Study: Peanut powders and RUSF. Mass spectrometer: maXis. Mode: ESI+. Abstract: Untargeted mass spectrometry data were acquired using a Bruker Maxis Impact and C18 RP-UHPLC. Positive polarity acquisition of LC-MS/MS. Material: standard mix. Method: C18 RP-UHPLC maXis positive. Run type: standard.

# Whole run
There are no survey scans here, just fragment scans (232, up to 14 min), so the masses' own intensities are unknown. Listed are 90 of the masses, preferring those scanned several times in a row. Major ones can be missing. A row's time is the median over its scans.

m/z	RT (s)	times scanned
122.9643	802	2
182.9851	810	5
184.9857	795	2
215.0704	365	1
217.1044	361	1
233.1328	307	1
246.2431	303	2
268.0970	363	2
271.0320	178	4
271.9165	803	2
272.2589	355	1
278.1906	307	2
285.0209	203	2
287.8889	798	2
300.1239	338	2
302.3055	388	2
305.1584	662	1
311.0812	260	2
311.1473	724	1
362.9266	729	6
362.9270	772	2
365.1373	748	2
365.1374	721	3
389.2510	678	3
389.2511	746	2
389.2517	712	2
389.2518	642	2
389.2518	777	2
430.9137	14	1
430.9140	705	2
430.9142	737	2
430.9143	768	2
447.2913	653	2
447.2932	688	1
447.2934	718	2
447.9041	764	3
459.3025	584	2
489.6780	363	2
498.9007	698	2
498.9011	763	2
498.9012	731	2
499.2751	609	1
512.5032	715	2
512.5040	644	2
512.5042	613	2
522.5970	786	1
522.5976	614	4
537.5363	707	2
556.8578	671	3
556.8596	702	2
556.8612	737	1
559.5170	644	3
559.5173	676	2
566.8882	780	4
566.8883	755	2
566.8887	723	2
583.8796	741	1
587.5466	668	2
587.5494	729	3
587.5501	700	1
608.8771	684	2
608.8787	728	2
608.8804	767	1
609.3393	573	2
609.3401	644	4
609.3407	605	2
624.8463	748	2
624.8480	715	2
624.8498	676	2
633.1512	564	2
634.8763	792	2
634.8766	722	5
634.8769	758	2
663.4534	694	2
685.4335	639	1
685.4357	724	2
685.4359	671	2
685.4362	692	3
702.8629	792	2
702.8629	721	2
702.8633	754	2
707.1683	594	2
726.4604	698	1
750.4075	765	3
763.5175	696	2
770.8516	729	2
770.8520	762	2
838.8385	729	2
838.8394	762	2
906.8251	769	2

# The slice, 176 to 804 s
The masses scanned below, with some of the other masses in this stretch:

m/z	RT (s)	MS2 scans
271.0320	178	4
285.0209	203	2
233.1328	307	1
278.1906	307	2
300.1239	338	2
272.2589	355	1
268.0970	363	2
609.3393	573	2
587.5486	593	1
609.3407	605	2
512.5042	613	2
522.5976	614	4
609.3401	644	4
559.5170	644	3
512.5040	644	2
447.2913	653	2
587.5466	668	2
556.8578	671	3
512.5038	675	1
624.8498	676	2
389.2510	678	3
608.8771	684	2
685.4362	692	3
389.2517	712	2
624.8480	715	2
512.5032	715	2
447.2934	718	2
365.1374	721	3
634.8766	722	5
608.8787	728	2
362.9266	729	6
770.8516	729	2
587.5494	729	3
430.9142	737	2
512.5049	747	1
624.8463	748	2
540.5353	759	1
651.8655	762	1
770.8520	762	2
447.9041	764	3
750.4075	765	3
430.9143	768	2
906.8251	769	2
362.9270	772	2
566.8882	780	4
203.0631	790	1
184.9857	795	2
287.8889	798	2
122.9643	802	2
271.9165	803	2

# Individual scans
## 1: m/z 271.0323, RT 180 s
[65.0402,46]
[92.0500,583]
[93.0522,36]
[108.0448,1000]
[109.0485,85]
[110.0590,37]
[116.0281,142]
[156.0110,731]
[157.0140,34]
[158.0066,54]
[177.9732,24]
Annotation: sulfamethizole, C9H10N4O2S2, [M+H]+, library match (level 2). SMILES S(=O)(=O)(Nc1nnc(C)s1)c1ccc(N)cc1.
Peak assignments:
156.0110 C6H6NO2S+ from *S(=O)(=O)c1ccc(N)cc1
116.0281 C3H6N3S+
110.0590 C6H8NO+
108.0448 C6H6NO+
92.0500 C6H6N+ from *c1ccc(N)cc1

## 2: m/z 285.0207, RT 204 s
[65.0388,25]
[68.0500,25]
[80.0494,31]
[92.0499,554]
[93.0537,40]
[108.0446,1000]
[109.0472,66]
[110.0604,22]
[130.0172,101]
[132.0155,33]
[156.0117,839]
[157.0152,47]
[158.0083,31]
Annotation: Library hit: Sulfachloropyridazine; C10H9ClN4O2S; [M+H]+; Nc1ccc(S(=O)(=O)Nc2ccc(Cl)nn2)cc1.
Peak assignments:
156.0117 C6H6NO2S+ from *S(=O)(=O)c1ccc(N)cc1
130.0172 C4H5ClN3+ from *Nc1ccc(Cl)nn1
110.0604 C6H8NO+
108.0446 C6H6NO+
92.0499 C6H6N+ from *c1ccc(N)cc1
80.0494 C5H6N+
65.0388 C5H5+

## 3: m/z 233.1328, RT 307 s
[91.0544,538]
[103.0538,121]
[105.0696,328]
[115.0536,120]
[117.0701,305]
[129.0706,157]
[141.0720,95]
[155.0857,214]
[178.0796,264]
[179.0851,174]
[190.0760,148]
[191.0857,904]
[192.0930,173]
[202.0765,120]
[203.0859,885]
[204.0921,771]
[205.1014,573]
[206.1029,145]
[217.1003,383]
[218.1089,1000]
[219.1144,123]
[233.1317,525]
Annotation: The ion is C18H17+.
Peak assignments:
233.1317 C18H17+ (precursor)
218.1089 C17H14+•
217.1003 C17H13+ (loss of CH4)
205.1014 C16H13+ (loss of C2H4)
204.0921 C16H12+•
203.0859 C16H11+ (loss of C2H6)
192.0930 C15H12+•
191.0857 C15H11+ (loss of C3H6)
190.0760 C15H10+•
179.0851 C14H11+ (loss of C4H6)
155.0857 C12H11+ (loss of C6H6)
129.0706 C10H9+
117.0701 C9H9+
115.0536 C9H7+
105.0696 C8H9+
103.0538 C8H7+
91.0544 C7H7+

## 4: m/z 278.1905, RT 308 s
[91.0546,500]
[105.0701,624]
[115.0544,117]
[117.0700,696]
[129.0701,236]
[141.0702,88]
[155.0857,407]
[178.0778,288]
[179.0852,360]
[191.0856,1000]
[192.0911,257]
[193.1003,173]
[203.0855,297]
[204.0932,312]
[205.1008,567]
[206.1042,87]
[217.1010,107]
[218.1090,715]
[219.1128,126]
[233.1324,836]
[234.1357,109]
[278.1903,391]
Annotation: Amitriptyline, C20H23N, [M+H]+, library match (level 2). SMILES CN(C)CCC=C1c2ccccc2CCc2ccccc21.
Peak assignments:
278.1903 C20H24N+ (precursor)
233.1324 C18H17+ (loss of C2H7N)
218.1090 C17H14+•
205.1008 C16H13+ from *C=C1c2ccccc2CCc2ccccc21
204.0932 C16H12+•
193.1003 C15H13+ (loss of C5H11N)
191.0856 C15H11+ (loss of C5H13N)
179.0852 C14H11+ (loss of C6H13N)
178.0778 C14H10+•
155.0857 C12H11+
141.0702 C11H9+
129.0701 C10H9+
117.0700 C9H9+
115.0544 C9H7+
105.0701 C8H9+
91.0546 C7H7+ benzyl/tropylium

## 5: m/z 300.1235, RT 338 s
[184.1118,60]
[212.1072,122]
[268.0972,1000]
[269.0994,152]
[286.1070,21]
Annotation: C17H18NO4+; most likely C17H17NO4 as [M+H]+. No structure assigned.
Peak assignments:
268.0972 C16H14NO3+ (loss of CH4O)
212.1072 C14H14NO+ (loss of C3H4O3)
184.1118 C13H14N+
Structure candidates for C17H17NO4 [M+H]+, most likely first:
COC(=O)c1cc2cc3c4c(c2oc1=O)CCCN4CCC3 (in silico), p=0.20
none of these, p=0.80

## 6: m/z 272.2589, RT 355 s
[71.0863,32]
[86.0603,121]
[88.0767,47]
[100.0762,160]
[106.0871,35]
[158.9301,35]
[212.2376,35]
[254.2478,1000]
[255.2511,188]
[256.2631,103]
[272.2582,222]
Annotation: C16H34NO2+; most likely C16H33NO2 as [M+H]+. No structure assigned.
Peak assignments:
272.2582 C16H34NO2+ (precursor)
254.2478 C16H32NO+ (loss of H2O)
100.0762 C5H10NO+
88.0767 C4H10NO+
86.0603 C4H8NO+
Structure candidates for C16H33NO2 [M+H]+, most likely first:
CCCCCCCCCCCCN1CCOC(O)C1 (in silico), p=0.11
none of these, p=0.89

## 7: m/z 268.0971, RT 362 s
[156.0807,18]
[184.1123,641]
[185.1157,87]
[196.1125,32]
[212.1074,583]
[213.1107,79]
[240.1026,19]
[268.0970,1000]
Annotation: The ion is C16H14NO3+. Class: Coumarins and derivatives.
Peak assignments:
268.0970 C16H14NO3+ (precursor)
212.1074 C14H14NO+ (loss of C2O2)
196.1125 C14H14N+ (loss of C2O3)
184.1123 C13H14N+ (loss of C3O3)

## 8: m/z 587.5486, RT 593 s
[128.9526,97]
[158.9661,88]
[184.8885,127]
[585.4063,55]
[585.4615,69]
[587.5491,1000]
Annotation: The ion is C36H72N2NaO2+. This ion alone may not settle the call.

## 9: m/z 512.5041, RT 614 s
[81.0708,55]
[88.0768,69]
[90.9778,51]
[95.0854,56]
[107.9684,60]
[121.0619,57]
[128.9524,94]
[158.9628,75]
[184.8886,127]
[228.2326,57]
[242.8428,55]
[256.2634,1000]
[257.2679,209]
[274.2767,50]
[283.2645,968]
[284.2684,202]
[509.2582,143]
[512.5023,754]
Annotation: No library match. Formula candidates: C32H66NO3+, score 0.66. If C32H66NO3+: peaks explained: 283.2645 C18H35O2+, 256.2634 C16H34NO+, 228.2326 C14H30NO+, 95.0854 C7H11+, 81.0708 C6H9+.

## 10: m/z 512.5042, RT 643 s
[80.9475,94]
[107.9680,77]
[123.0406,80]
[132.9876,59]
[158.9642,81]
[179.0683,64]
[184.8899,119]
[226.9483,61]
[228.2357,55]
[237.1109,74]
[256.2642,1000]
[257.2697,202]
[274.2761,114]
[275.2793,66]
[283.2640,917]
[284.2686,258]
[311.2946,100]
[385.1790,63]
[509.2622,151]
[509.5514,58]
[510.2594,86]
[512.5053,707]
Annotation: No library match. Formula candidates: C32H66NO3+, score 0.61. The first would be C32H65NO3 as [M+H]+. If C32H66NO3+: peaks explained: 311.2946 C20H39O2+, 283.2640 C18H35O2+, 256.2642 C16H34NO+.

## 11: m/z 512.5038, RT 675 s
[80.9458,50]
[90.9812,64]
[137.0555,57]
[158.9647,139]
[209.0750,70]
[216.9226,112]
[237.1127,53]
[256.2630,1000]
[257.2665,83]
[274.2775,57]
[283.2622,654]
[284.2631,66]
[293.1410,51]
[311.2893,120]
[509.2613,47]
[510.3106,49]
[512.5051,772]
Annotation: Tentative composition C32H66NO3+. This spectrum alone may not be enough to confirm it.
Peak assignments:
512.5051 C32H66NO3+ (precursor)
283.2622 C18H35O2+
256.2630 C16H34NO+

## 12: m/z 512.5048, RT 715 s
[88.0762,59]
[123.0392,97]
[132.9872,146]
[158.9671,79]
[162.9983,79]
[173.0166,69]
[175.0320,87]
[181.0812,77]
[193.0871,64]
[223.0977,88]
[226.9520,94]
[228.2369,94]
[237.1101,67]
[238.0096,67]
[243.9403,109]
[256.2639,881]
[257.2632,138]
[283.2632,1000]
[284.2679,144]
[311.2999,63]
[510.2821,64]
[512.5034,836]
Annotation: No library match. Formula candidates: C32H66NO3+, score 0.38.

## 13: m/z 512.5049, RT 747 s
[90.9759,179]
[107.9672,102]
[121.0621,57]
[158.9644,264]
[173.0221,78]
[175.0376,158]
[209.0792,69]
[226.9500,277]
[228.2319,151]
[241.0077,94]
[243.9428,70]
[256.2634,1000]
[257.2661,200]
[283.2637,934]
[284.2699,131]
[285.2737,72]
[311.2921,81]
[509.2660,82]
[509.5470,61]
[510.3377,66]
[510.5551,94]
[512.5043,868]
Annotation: Tentative composition C32H66NO3+.
Peak assignments:
512.5043 C32H66NO3+ (precursor)
311.2921 C20H39O2+
283.2637 C18H35O2+
256.2634 C16H34NO+
228.2319 C14H30NO+

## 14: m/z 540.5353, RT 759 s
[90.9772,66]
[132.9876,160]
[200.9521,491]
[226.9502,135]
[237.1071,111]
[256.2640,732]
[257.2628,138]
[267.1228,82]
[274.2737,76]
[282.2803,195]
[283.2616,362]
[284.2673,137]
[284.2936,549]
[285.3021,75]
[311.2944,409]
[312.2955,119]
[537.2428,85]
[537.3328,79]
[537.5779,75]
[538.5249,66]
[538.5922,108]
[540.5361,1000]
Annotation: Tentative composition C34H70NO3+. This spectrum alone may not be enough to confirm it.
Peak assignments:
540.5361 C34H70NO3+ (precursor)
311.2944 C20H39O2+
284.2936 C18H38NO+
283.2616 C18H35O2+
282.2803 C18H36NO+
274.2737 C16H36NO2+
256.2640 C16H34NO+

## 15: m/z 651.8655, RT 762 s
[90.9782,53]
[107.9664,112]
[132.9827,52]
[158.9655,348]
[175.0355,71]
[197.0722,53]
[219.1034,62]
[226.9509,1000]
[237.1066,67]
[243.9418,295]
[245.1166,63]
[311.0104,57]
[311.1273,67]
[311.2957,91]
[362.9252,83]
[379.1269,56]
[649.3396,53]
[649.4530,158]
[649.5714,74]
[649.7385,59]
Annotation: Reads as inorganic or metal-containing ion.

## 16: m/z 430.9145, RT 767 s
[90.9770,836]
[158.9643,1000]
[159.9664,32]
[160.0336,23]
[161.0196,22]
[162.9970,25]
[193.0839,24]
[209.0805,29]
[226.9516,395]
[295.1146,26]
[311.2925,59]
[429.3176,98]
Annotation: Reads as salt cluster ion.

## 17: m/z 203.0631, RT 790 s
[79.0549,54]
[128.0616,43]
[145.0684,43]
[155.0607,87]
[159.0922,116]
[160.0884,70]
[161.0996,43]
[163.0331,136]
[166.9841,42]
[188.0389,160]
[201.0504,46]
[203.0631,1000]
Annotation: C11H11N2S+; most likely C11H10N2S as [M+H]+. No structure assigned.
Peak assignments:
203.0631 C11H11N2S+ (precursor)
188.0389 C10H8N2S+•
163.0331 C8H7N2S+ (loss of C3H4)
159.0922 C10H11N2+ (loss of CS)
155.0607 C10H7N2+ (loss of CH4S)
128.0616 C10H8+•
79.0549 C6H7+
Structure candidates for C11H10N2S [M+H]+, most likely first:
1-(1-Naphthyl)-2-thiourea, NC(=S)Nc1cccc2ccccc12, p=0.41
none of these, p=0.59

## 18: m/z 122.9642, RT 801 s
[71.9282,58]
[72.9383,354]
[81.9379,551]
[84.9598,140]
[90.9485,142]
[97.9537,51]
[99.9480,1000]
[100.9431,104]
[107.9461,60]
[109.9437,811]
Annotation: Reads as inorganic or metal-containing ion.

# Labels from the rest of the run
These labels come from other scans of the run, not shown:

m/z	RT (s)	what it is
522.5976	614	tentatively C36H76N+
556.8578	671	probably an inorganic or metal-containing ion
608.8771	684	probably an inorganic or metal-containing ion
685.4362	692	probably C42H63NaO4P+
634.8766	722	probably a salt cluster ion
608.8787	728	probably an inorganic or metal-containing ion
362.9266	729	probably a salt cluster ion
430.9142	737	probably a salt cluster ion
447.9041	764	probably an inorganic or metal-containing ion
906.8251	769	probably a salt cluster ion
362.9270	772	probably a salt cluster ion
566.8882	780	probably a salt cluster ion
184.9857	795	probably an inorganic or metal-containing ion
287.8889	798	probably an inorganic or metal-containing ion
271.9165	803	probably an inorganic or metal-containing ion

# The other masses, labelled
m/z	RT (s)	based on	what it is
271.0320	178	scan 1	putatively sulfamethizole, C9H10N4O2S2 [M+H]+, often an added standard
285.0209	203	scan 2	putatively Sulfachloropyridazine, C10H9ClN4O2S [M+H]+, often an added standard
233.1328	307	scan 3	C18H17+
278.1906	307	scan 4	putatively Amitriptyline, C20H23N [M+H]+
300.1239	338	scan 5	probably C17H17NO4 [M+H]+
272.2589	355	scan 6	probably C16H33NO2 [M+H]+
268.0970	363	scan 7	C16H14NO3+
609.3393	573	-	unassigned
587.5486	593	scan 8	probably C36H72N2NaO2+
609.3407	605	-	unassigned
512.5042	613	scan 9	unassigned
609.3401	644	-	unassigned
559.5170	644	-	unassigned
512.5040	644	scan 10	unassigned
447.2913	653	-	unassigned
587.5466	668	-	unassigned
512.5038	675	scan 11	tentatively C32H66NO3+
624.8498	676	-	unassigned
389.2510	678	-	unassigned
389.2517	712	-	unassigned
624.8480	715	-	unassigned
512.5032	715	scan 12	unassigned
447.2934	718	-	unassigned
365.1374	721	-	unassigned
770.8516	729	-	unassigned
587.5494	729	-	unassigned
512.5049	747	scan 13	tentatively C32H66NO3+
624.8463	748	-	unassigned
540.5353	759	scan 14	tentatively C34H70NO3+
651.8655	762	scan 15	probably an inorganic or metal-containing ion
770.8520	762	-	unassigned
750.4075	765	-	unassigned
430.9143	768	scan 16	probably a salt cluster ion
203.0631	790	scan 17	probably C11H10N2S [M+H]+
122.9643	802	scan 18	probably an inorganic or metal-containing ion